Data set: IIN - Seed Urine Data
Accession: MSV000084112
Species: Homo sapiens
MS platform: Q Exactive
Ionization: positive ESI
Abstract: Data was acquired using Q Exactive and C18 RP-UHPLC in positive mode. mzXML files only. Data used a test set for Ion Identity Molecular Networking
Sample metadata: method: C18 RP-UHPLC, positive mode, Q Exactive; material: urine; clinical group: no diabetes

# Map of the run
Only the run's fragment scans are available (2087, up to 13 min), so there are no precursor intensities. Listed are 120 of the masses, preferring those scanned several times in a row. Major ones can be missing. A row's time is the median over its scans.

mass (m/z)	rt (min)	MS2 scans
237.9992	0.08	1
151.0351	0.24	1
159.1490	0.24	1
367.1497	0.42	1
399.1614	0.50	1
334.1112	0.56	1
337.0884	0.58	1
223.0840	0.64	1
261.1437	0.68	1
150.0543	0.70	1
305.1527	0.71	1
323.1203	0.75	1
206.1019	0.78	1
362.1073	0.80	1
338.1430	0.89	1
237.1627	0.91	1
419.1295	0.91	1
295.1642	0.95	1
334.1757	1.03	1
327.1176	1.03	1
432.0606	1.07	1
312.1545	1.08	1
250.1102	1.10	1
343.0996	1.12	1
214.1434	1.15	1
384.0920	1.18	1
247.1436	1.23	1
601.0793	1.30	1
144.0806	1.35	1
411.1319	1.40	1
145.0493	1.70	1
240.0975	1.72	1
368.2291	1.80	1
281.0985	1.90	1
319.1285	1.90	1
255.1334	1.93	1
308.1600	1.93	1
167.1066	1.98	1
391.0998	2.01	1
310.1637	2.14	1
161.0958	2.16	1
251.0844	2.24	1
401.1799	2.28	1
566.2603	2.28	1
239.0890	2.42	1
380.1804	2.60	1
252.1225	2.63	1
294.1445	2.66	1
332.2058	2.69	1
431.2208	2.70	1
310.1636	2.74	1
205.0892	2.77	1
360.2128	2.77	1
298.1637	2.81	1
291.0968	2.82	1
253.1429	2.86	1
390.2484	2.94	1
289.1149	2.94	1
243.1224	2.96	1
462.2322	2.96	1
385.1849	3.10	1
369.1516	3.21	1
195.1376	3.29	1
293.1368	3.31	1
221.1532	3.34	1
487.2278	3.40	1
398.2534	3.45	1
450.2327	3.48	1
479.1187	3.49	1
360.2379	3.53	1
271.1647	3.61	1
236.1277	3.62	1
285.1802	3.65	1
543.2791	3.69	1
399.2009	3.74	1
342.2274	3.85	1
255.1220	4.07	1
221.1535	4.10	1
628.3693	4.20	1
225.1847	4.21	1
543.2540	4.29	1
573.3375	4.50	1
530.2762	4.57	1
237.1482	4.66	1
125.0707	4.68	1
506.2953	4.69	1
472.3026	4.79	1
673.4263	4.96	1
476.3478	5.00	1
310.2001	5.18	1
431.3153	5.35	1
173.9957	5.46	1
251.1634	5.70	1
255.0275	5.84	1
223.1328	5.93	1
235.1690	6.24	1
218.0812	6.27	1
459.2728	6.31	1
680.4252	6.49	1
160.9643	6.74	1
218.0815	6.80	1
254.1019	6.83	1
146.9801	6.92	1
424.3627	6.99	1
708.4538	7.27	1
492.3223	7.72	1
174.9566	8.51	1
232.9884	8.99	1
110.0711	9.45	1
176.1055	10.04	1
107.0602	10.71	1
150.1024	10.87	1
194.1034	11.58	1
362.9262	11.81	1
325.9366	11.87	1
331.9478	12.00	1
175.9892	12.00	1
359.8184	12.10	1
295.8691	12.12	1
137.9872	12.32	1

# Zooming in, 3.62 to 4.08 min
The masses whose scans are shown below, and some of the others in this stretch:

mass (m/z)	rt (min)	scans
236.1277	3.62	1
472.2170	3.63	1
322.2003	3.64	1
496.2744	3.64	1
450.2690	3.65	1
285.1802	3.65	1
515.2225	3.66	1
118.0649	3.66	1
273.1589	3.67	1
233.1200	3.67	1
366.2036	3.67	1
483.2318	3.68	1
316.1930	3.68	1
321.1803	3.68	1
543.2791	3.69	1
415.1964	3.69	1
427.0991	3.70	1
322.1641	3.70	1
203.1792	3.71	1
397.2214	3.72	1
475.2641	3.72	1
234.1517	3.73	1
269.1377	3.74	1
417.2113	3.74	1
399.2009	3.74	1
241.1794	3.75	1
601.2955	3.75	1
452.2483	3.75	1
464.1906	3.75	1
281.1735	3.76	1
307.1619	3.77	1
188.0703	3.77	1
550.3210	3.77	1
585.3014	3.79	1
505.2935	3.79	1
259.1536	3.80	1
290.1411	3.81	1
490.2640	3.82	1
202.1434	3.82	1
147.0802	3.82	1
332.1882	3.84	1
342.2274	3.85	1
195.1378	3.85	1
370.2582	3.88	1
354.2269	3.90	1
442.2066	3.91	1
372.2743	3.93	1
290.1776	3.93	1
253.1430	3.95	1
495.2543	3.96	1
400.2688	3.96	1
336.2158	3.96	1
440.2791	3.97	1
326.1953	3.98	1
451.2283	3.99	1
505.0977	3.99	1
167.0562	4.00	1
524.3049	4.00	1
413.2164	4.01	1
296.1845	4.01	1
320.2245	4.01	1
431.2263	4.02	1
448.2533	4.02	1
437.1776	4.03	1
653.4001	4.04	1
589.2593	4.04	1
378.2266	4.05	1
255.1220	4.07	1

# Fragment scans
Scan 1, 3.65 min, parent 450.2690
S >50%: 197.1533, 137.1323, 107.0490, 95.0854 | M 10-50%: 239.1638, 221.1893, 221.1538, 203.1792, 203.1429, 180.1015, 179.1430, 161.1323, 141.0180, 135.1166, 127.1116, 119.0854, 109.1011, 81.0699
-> Tentative composition C21H40NO9+. This scan alone may not settle the call. Confidence 0.79.
Fragment ions:
  81.0699 C6H9+
  95.0854 C7H11+
  107.0490 C7H7O+
  109.1011 C8H13+
  119.0854 C9H11+
  127.1116 C8H15O+
  135.1166 C10H15+
  137.1323 C10H17+
  141.0180 C6H5O4+
  161.1323 C12H17+
  179.1430 C12H19O+
  180.1015 C10H14NO2+
  197.1533 C12H21O2+
  203.1429 C14H19O+
  203.1792 C15H23+
  221.1538 C14H21O2+
  221.1893 C15H25O+
  239.1638 C14H23O3+

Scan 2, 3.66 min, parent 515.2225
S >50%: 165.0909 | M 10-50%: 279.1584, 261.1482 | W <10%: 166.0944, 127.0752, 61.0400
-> Ranked ion formulas (unconfirmed): C23H35N2O11+ 0.50. Assuming C23H35N2O11+: fragment formulas: 279.1584 C16H23O4+, 261.1482 C16H21O3+, 165.0909 C10H13O2+.

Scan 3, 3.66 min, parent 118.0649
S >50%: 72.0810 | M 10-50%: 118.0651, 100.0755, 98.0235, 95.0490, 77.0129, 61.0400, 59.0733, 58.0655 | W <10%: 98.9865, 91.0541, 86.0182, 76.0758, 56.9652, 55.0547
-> Tentative composition C8H8N+.

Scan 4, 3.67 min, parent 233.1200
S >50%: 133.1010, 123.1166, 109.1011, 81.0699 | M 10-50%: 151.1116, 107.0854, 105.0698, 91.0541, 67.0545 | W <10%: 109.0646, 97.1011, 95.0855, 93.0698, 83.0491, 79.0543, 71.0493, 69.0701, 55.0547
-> Ranked ion formulas (unconfirmed): C11H21O3S+ 0.86. Assuming C11H21O3S+: assigned product ions: 151.1116 C10H15O+, 133.1010 C10H13+, 123.1166 C9H15+, 109.1011 C8H13+, 109.0646 C7H9O+, 107.0854 C8H11+, 105.0698 C8H9+, 95.0855 C7H11+, 93.0698 C7H9+, 91.0541 C7H7+, 83.0491 C5H7O+, 81.0699 C6H9+, 79.0543 C6H7+, 71.0493 C4H7O+, 69.0701 C5H9+, 67.0545 C5H7+, 55.0547 C4H7+.

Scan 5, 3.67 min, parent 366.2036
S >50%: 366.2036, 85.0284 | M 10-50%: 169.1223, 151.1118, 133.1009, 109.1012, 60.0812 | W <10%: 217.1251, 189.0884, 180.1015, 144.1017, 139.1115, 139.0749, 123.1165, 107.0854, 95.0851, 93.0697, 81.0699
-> Small ions: 169.1223 C10H17O2+, 151.1118 C10H15O+, 144.1017 C7H14NO2+, 139.1115 C9H15O+, 133.1009 C10H13+, 109.1012 C8H13+, 95.0851 C7H11+, 93.0697 C7H9+, 85.0284 C4H5O2+, 81.0699 C6H9+, 60.0812 C3H10N+. Often a marker: 85.0284 (the acylcarnitine marker); isomers are possible. Ranked ion formulas (unconfirmed): C16H33NO6P+ 0.10.

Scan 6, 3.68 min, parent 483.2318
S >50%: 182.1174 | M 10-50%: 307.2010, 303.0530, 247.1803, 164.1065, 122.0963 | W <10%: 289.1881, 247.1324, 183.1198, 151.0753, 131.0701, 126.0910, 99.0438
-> Precursor loses C6H8O6 to 307.2010. Small ions: 122.0963 C8H12N+, 99.0438 C5H7O2+. Ranked ion formulas (unconfirmed): C23H35N2O9+ 0.14.

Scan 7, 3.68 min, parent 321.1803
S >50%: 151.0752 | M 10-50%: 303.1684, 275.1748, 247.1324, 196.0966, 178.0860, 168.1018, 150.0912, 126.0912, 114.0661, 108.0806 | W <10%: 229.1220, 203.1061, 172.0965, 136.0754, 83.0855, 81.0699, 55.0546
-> Likely formula C17H24N2O4 ([M+H]+, ion C17H25N2O4+). This scan alone may not settle the call. Confidence 0.85.
Fragment ions:
  55.0546 C4H7+
  81.0699 C6H9+
  83.0855 C6H11+
  108.0806 C7H10N+
  126.0912 C7H12NO+
  136.0754 C8H10NO+
  150.0912 C9H12NO+
  151.0752 C9H11O2+
  168.1018 C9H14NO2+
  172.0965 C8H14NO3+
  178.0860 C10H12NO2+
  196.0966 C10H14NO3+
  203.1061 C13H15O2+
  229.1220 C15H17O2+ (C2H8N2O2 lost)
  247.1324 C15H19O3+ (C2H6N2O lost)
  275.1748 C16H23N2O2+ (CH2O2 lost)

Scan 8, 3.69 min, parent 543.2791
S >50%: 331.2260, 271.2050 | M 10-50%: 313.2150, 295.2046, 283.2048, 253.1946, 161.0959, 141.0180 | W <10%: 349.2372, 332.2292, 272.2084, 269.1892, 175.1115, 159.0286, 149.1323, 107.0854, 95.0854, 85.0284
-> Likely formula C27H42O11 ([M+H]+, ion C27H43O11+). Confidence 0.91. Class: Steroids and steroid derivatives.
Fragment ions:
  85.0284 C4H5O2+
  95.0854 C7H11+
  107.0854 C8H11+
  141.0180 C6H5O4+
  149.1323 C11H17+
  159.0286 C6H7O5+
  161.0959 C11H13O+
  175.1115 C12H15O+
  253.1946 C19H25+
  269.1892 C19H25O+
  271.2050 C19H27O+
  283.2048 C20H27O+
  295.2046 C21H27O+
  313.2150 C21H29O2+
  331.2260 C21H31O3+
  349.2372 C21H33O4+
Ranked candidates for C27H42O11 [M+H]+:
  CC12CCC(OC3OC(C(=O)O)C(O)C(O)C3O)CC1CCC1C2C(=O)CC2(C)C1CCC2(O)C(O)CO: 23%
  Cortolone-3-glucuronide, CC12CC(OC3OC(C(=O)O)C(O)C(O)C3O)CCC1CCC1C2C(=O)CC2(C)C1CCC2(O)C(O)CO: 13%
  CC12CCC(O)CC1CCC1C2C(O)CC2(C)C1CCC2(O)C(=O)COC1OC(C(=O)O)C(O)C(O)C1O: 5%
  something else: 59%

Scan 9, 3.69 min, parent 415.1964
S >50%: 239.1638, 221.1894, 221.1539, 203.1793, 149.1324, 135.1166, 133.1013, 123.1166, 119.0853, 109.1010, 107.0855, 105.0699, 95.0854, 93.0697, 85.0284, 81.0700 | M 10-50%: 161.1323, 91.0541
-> Tentative composition C20H31O9+. This scan alone may not settle the call. Confidence 0.77.
Fragment ions:
  81.0700 C6H9+
  85.0284 C4H5O2+
  91.0541 C7H7+
  93.0697 C7H9+
  95.0854 C7H11+
  105.0699 C8H9+
  107.0855 C8H11+
  109.1010 C8H13+
  119.0853 C9H11+
  123.1166 C9H15+
  133.1013 C10H13+
  135.1166 C10H15+
  149.1324 C11H17+
  161.1323 C12H17+
  203.1793 C15H23+
  221.1539 C14H21O2+
  221.1894 C15H25O+
  239.1638 C14H23O3+

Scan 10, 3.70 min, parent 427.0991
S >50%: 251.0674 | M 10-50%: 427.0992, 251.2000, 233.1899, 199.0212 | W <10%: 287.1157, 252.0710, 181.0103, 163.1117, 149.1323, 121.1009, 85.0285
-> Likely formula C20H20O9 ([M+Na]+, ion C20H20NaO9+). Confidence 0.97.
Fragment ions:
  181.0103 C6H6NaO5+
  199.0212 C6H8NaO6+
  251.0674 C14H12NaO3+
  427.0992 C20H20NaO9+ precursor
Ranked candidates for C20H20O9 [M+Na]+:
  Resveratrol-3-O-glucuronide, O=C(O)C1OC(Oc2cc(O)cc(C=Cc3ccc(O)cc3)c2)C(O)C(O)C1O: 14%
  Resveratrol 4'-O-glucuronide, O=C(O)C1OC(Oc2ccc(C=Cc3cc(O)cc(O)c3)cc2)C(O)C(O)C1O: 7%
  something else: 79%

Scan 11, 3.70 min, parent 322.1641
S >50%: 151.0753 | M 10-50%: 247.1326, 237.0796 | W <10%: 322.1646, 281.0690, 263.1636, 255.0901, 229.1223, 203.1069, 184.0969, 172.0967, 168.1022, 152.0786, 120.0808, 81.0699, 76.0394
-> Ion formula C17H24NO5+; adduct and structure open. Confidence 1.00. Class: Carboxylic acids and derivatives.
Fragment ions:
  120.0808 C8H10N+
  151.0753 C9H11O2+
  172.0967 C8H14NO3+
  184.0969 C9H14NO3+
  229.1223 C15H17O2+ (C2H7NO3 lost)
  247.1326 C15H19O3+ (C2H5NO2 lost)
  263.1636 C16H23O3+ (CHNO2 lost)
  322.1646 C17H24NO5+ precursor

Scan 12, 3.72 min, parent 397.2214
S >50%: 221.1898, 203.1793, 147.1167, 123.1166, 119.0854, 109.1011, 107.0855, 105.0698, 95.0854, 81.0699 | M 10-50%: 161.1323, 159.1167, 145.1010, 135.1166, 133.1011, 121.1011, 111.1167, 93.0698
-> Ion formula C21H33O7+; adduct and structure open. Confidence 1.00.
Fragment ions:
  81.0699 C6H9+
  93.0698 C7H9+
  95.0854 C7H11+
  105.0698 C8H9+
  107.0855 C8H11+
  109.1011 C8H13+
  111.1167 C8H15+
  119.0854 C9H11+
  121.1011 C9H13+
  123.1166 C9H15+
  133.1011 C10H13+
  135.1166 C10H15+
  145.1010 C11H13+
  147.1167 C11H15+
  159.1167 C12H15+
  161.1323 C12H17+
  203.1793 C15H23+
  221.1898 C15H25O+

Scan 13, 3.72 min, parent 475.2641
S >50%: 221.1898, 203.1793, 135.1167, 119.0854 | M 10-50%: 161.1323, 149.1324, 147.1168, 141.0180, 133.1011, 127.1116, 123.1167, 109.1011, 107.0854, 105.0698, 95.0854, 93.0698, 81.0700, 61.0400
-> Ion formula C22H39N2O9+; adduct and structure open. This ion alone may not settle the call. Confidence 0.95.
Fragment ions:
  81.0700 C6H9+
  93.0698 C7H9+
  95.0854 C7H11+
  105.0698 C8H9+
  107.0854 C8H11+
  109.1011 C8H13+
  119.0854 C9H11+
  123.1167 C9H15+
  127.1116 C8H15O+
  133.1011 C10H13+
  135.1167 C10H15+
  141.0180 C6H5O4+
  147.1168 C11H15+
  149.1324 C11H17+
  161.1323 C12H17+
  203.1793 C15H23+
  221.1898 C15H25O+

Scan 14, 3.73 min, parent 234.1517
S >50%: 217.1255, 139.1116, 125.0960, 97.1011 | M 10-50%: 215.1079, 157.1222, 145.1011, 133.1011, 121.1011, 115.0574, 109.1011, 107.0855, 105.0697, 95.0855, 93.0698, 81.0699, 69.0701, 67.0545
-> Likely formula C11H20O2S ([M+NH4]+, ion C11H24NO2S+). Confidence 0.75.
Fragment ions:
  67.0545 C5H7+
  69.0701 C5H9+
  81.0699 C6H9+
  93.0698 C7H9+
  95.0855 C7H11+
  97.1011 C7H13+
  105.0697 C8H9+
  107.0855 C8H11+
  109.1011 C8H13+
  115.0574 C6H11S+
  121.1011 C9H13+
  125.0960 C8H13O+
  133.1011 C10H13+
  139.1116 C9H15O+
  157.1222 C9H17O2+ (C2H7NS lost)
  217.1255 C11H21O2S+ (NH3 lost)

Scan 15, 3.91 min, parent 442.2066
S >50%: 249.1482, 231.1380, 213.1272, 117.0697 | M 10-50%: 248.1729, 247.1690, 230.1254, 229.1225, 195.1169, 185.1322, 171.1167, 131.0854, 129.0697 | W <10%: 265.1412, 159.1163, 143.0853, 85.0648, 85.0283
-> Likely formula C21H28O9 ([M+NH4]+, ion C21H32NO9+). Confidence 0.95.
Fragment ions:
  85.0283 C4H5O2+
  85.0648 C5H9O+
  117.0697 C9H9+
  129.0697 C10H9+
  131.0854 C10H11+
  143.0853 C11H11+
  159.1163 C12H15+
  171.1167 C13H15+
  185.1322 C14H17+
  195.1169 C15H15+
  213.1272 C15H17O+
  229.1225 C15H17O2+
  231.1380 C15H19O2+
  247.1690 C16H23O2+
  249.1482 C15H21O3+

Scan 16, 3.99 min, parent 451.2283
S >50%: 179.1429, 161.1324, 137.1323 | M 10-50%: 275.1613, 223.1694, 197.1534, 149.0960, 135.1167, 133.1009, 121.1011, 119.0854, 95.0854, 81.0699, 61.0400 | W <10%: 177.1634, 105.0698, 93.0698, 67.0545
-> Small ions: 161.1324 C12H17+, 149.0960 C10H13O+, 137.1323 C10H17+, 135.1167 C10H15+, 133.1009 C10H13+, 121.1011 C9H13+, 119.0854 C9H11+, 105.0698 C8H9+, 95.0854 C7H11+, 93.0698 C7H9+, 81.0699 C6H9+, 67.0545 C5H7+. Ranked ion formulas (unconfirmed): C19H35N2O10+ 0.45.

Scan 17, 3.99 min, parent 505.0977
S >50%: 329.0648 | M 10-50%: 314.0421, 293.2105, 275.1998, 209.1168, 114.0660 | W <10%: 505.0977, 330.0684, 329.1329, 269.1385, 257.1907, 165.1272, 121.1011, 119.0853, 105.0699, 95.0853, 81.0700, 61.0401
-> Likely formula C23H20O13 ([M+H]+, ion C23H21O13+). Confidence 0.97.
Fragment ions:
  81.0700 C6H9+
  95.0853 C7H11+
  105.0699 C8H9+
  119.0853 C9H11+
  121.1011 C9H13+
  314.0421 C16H10O7+•
  329.0648 C17H13O7+
  505.0977 C23H21O13+ precursor

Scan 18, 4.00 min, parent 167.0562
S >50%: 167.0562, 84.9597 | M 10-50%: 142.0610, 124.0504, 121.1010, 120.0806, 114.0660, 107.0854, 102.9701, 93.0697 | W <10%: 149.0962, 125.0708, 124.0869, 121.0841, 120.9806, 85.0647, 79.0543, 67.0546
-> Likely formula C6H6N4O2 ([M+H]+, ion C6H7N4O2+). Much of the strong signal is not assigned to this ion.

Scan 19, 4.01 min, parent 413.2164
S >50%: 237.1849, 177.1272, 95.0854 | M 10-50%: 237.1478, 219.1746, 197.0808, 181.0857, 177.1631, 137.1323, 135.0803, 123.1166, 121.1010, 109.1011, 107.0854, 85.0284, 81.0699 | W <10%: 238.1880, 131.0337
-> Likely formula C21H32O8 ([M+H]+, ion C21H33O8+). Confidence 0.81.
Fragment ions:
  81.0699 C6H9+
  85.0284 C4H5O2+
  95.0854 C7H11+
  107.0854 C8H11+
  109.1011 C8H13+
  121.1010 C9H13+
  123.1166 C9H15+
  131.0337 C5H7O4+
  135.0803 C9H11O+
  137.1323 C10H17+
  177.1272 C12H17O+
  177.1631 C13H21+
  181.0857 C10H13O3+
  197.0808 C10H13O4+
  219.1746 C15H23O+
  237.1478 C14H21O3+
  237.1849 C15H25O2+

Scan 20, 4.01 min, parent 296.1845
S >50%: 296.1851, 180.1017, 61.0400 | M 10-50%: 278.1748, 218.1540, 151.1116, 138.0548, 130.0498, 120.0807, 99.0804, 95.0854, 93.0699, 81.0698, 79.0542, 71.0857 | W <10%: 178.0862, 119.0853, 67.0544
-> Precursor loses H2O to 278.1748. Small ions: 151.1116 C10H15O+, 138.0548 C7H8NO2+, 130.0498 C5H8NO3+, 120.0807 C8H10N+, 119.0853 C9H11+, 99.0804 C6H11O+, 95.0854 C7H11+, 93.0699 C7H9+, 81.0698 C6H9+, 79.0542 C6H7+, 71.0857 C5H11+, 67.0544 C5H7+. Often a marker: 120.0807 (phenylalanine immonium); isomers are possible.

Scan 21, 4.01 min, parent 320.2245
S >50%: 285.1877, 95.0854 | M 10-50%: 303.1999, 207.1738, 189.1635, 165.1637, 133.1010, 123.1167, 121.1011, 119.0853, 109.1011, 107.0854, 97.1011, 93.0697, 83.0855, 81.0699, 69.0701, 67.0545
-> Likely formula C16H30O3S ([M+NH4]+, ion C16H34NO3S+). Confidence 0.95.
Fragment ions:
  67.0545 C5H7+
  69.0701 C5H9+
  81.0699 C6H9+
  83.0855 C6H11+
  93.0697 C7H9+
  95.0854 C7H11+
  97.1011 C7H13+
  107.0854 C8H11+
  109.1011 C8H13+
  119.0853 C9H11+
  121.1011 C9H13+
  123.1167 C9H15+
  133.1010 C10H13+
  165.1637 C12H21+
  189.1635 C14H21+
  207.1738 C14H23O+
  285.1877 C16H29O2S+ (H2O + NH3 lost)
  303.1999 C16H31O3S+ (NH3 lost)

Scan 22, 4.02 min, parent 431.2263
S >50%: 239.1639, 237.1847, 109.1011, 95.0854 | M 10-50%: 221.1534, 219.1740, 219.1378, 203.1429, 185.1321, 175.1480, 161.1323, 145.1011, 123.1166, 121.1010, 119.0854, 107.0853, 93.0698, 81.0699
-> Ion formula C21H35O9+; adduct and structure open. Confidence 0.93.
Fragment ions:
  81.0699 C6H9+
  93.0698 C7H9+
  95.0854 C7H11+
  107.0853 C8H11+
  109.1011 C8H13+
  119.0854 C9H11+
  121.1010 C9H13+
  123.1166 C9H15+
  145.1011 C11H13+
  161.1323 C12H17+
  175.1480 C13H19+
  185.1321 C14H17+
  203.1429 C14H19O+
  219.1378 C14H19O2+
  219.1740 C15H23O+
  221.1534 C14H21O2+
  237.1847 C15H25O2+
  239.1639 C14H23O3+

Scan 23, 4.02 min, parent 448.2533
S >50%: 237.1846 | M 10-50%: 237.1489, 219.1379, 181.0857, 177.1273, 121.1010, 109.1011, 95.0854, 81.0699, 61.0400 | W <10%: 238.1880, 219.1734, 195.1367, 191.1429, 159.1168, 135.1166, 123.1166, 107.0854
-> Likely formula C21H34O9 ([M+NH4]+, ion C21H38NO9+). Confidence 0.81.
Fragment ions:
  81.0699 C6H9+
  95.0854 C7H11+
  107.0854 C8H11+
  109.1011 C8H13+
  121.1010 C9H13+
  123.1166 C9H15+
  135.1166 C10H15+
  159.1168 C12H15+
  177.1273 C12H17O+
  181.0857 C10H13O3+
  191.1429 C13H19O+
  219.1379 C14H19O2+
  219.1734 C15H23O+
  237.1489 C14H21O3+
  237.1846 C15H25O2+

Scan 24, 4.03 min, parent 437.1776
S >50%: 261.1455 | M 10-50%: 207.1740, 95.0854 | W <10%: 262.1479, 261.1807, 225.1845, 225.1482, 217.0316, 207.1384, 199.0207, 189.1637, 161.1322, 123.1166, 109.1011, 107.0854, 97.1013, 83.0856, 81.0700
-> Likely formula C20H30O9 ([M+Na]+, ion C20H30NaO9+). Confidence 0.98.
Fragment ions:
  81.0700 C6H9+
  83.0856 C6H11+
  95.0854 C7H11+
  97.1013 C7H13+
  107.0854 C8H11+
  109.1011 C8H13+
  123.1166 C9H15+
  161.1322 C12H17+
  189.1637 C14H21+
  199.0207 C6H8NaO6+
  207.1384 C13H19O2+
  207.1740 C14H23O+
  217.0316 C6H10NaO7+
  225.1482 C13H21O3+
  225.1845 C14H25O2+
  261.1455 C14H22NaO3+

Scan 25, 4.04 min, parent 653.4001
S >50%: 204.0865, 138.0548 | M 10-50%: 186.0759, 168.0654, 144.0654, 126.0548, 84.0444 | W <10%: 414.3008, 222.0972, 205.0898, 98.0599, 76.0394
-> Tentatively CC(=O)NC1C(OC2CCC3(C)C(C2)CC(O)C2C3CCC3(C)C(C(C)CCC(=O)NCC(=O)O)CCC23)OC(CO)C(O)C1O or a related isomer (C34H56N2O10, [M+H]+). Confidence 0.51. Class: Steroids and steroid derivatives.
Fragment ions:
  84.0444 C4H6NO+
  126.0548 C6H8NO2+
  138.0548 C7H8NO2+
  144.0654 C6H10NO3+
  168.0654 C8H10NO3+
  186.0759 C8H12NO4+
  204.0865 C8H14NO5+
  222.0972 C8H16NO6+

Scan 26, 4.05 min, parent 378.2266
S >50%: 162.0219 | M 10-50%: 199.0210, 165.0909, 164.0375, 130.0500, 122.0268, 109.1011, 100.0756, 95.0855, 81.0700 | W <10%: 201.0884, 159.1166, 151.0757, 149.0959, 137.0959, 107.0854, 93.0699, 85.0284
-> Ion formula C21H32NO5+; adduct and structure open. This scan alone may not settle the call. Much of the strong signal is not assigned to this ion.

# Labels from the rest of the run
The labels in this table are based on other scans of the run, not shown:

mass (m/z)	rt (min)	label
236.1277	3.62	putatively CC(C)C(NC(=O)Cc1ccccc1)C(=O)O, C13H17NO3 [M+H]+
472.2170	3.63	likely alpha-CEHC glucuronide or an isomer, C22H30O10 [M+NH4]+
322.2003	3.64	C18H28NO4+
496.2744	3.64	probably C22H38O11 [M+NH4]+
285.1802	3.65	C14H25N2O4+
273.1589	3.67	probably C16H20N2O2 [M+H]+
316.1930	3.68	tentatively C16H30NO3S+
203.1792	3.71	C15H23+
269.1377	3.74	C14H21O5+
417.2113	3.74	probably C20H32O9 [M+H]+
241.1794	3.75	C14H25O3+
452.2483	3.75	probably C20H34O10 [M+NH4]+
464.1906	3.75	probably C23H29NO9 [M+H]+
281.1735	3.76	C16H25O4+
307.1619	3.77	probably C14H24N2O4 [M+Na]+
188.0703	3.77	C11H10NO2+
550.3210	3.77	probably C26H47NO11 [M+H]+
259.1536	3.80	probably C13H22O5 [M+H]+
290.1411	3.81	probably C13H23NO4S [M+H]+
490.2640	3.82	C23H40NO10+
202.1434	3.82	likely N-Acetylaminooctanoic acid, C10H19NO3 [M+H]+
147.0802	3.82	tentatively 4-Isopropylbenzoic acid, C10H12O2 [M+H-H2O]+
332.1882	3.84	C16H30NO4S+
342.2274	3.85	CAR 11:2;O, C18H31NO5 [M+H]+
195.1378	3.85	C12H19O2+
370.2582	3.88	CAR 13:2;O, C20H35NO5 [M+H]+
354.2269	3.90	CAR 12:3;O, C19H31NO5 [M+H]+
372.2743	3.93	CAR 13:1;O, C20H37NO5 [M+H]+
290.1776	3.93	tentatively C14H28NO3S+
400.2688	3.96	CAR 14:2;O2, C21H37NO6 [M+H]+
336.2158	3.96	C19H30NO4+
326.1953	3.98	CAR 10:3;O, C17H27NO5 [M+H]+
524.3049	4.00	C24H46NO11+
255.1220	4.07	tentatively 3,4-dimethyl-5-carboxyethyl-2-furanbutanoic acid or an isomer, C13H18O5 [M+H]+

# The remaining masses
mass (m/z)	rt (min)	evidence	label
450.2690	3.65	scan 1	tentatively C21H40NO9+
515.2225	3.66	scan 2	unassigned
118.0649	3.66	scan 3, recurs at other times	tentatively C8H8N+ (perhaps background, or a peak's tail)
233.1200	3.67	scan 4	unassigned
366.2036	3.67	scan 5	unassigned
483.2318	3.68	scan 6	unassigned
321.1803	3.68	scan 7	probably C17H24N2O4 [M+H]+
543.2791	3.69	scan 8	probably C27H42O11 [M+H]+
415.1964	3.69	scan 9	tentatively C20H31O9+
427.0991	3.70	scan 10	probably C20H20O9 [M+Na]+
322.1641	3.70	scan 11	C17H24NO5+
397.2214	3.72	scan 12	C21H33O7+
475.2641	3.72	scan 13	probably C22H39N2O9+
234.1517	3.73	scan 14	probably C11H20O2S [M+NH4]+
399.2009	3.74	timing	probably [M+H-H2O]+ of the molecule that gives 417.2113 (C20H32O9)
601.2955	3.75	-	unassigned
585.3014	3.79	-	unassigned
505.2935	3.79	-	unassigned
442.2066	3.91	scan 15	probably C21H28O9 [M+NH4]+
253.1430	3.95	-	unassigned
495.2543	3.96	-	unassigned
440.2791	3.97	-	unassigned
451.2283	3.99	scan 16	unassigned
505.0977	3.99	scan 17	probably C23H20O13 [M+H]+
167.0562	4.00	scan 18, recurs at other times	probably C6H6N4O2 [M+H]+ (the spectrum may be mixed) (perhaps background, or a peak's tail)
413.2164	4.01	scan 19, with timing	probably [M+H-H2O]+ of the molecule that gives 448.2533 (C21H34O9)
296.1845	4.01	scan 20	unassigned
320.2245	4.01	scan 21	probably C16H30O3S [M+NH4]+
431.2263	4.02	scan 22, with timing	probably [M+H]+ of the molecule that gives 448.2533 (C21H34O9)
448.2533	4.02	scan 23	probably C21H34O9 [M+NH4]+
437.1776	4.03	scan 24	probably C20H30O9 [M+Na]+
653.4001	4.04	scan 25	tentatively CC(=O)NC1C(OC2CCC3(C)C(C2)CC(O)C2C3CCC3(C)C(C(C)CCC(=O)NCC(=O)O)CCC23)OC(CO)C(O)C1O or an isomer, C34H56N2O10 [M+H]+
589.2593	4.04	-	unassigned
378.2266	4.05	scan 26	probably C21H32NO5+ (the spectrum may be mixed)

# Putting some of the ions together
- At 3.74 min, 2 masses probably come from one molecule, C20H32O9: 417.2113 [M+H]+ and 399.2009 [M+H-H2O]+.
- At 4.02 min, 3 masses probably come from one molecule, C21H34O9: 448.2533 [M+NH4]+, 431.2263 [M+H]+ and 413.2164 [M+H-H2O]+.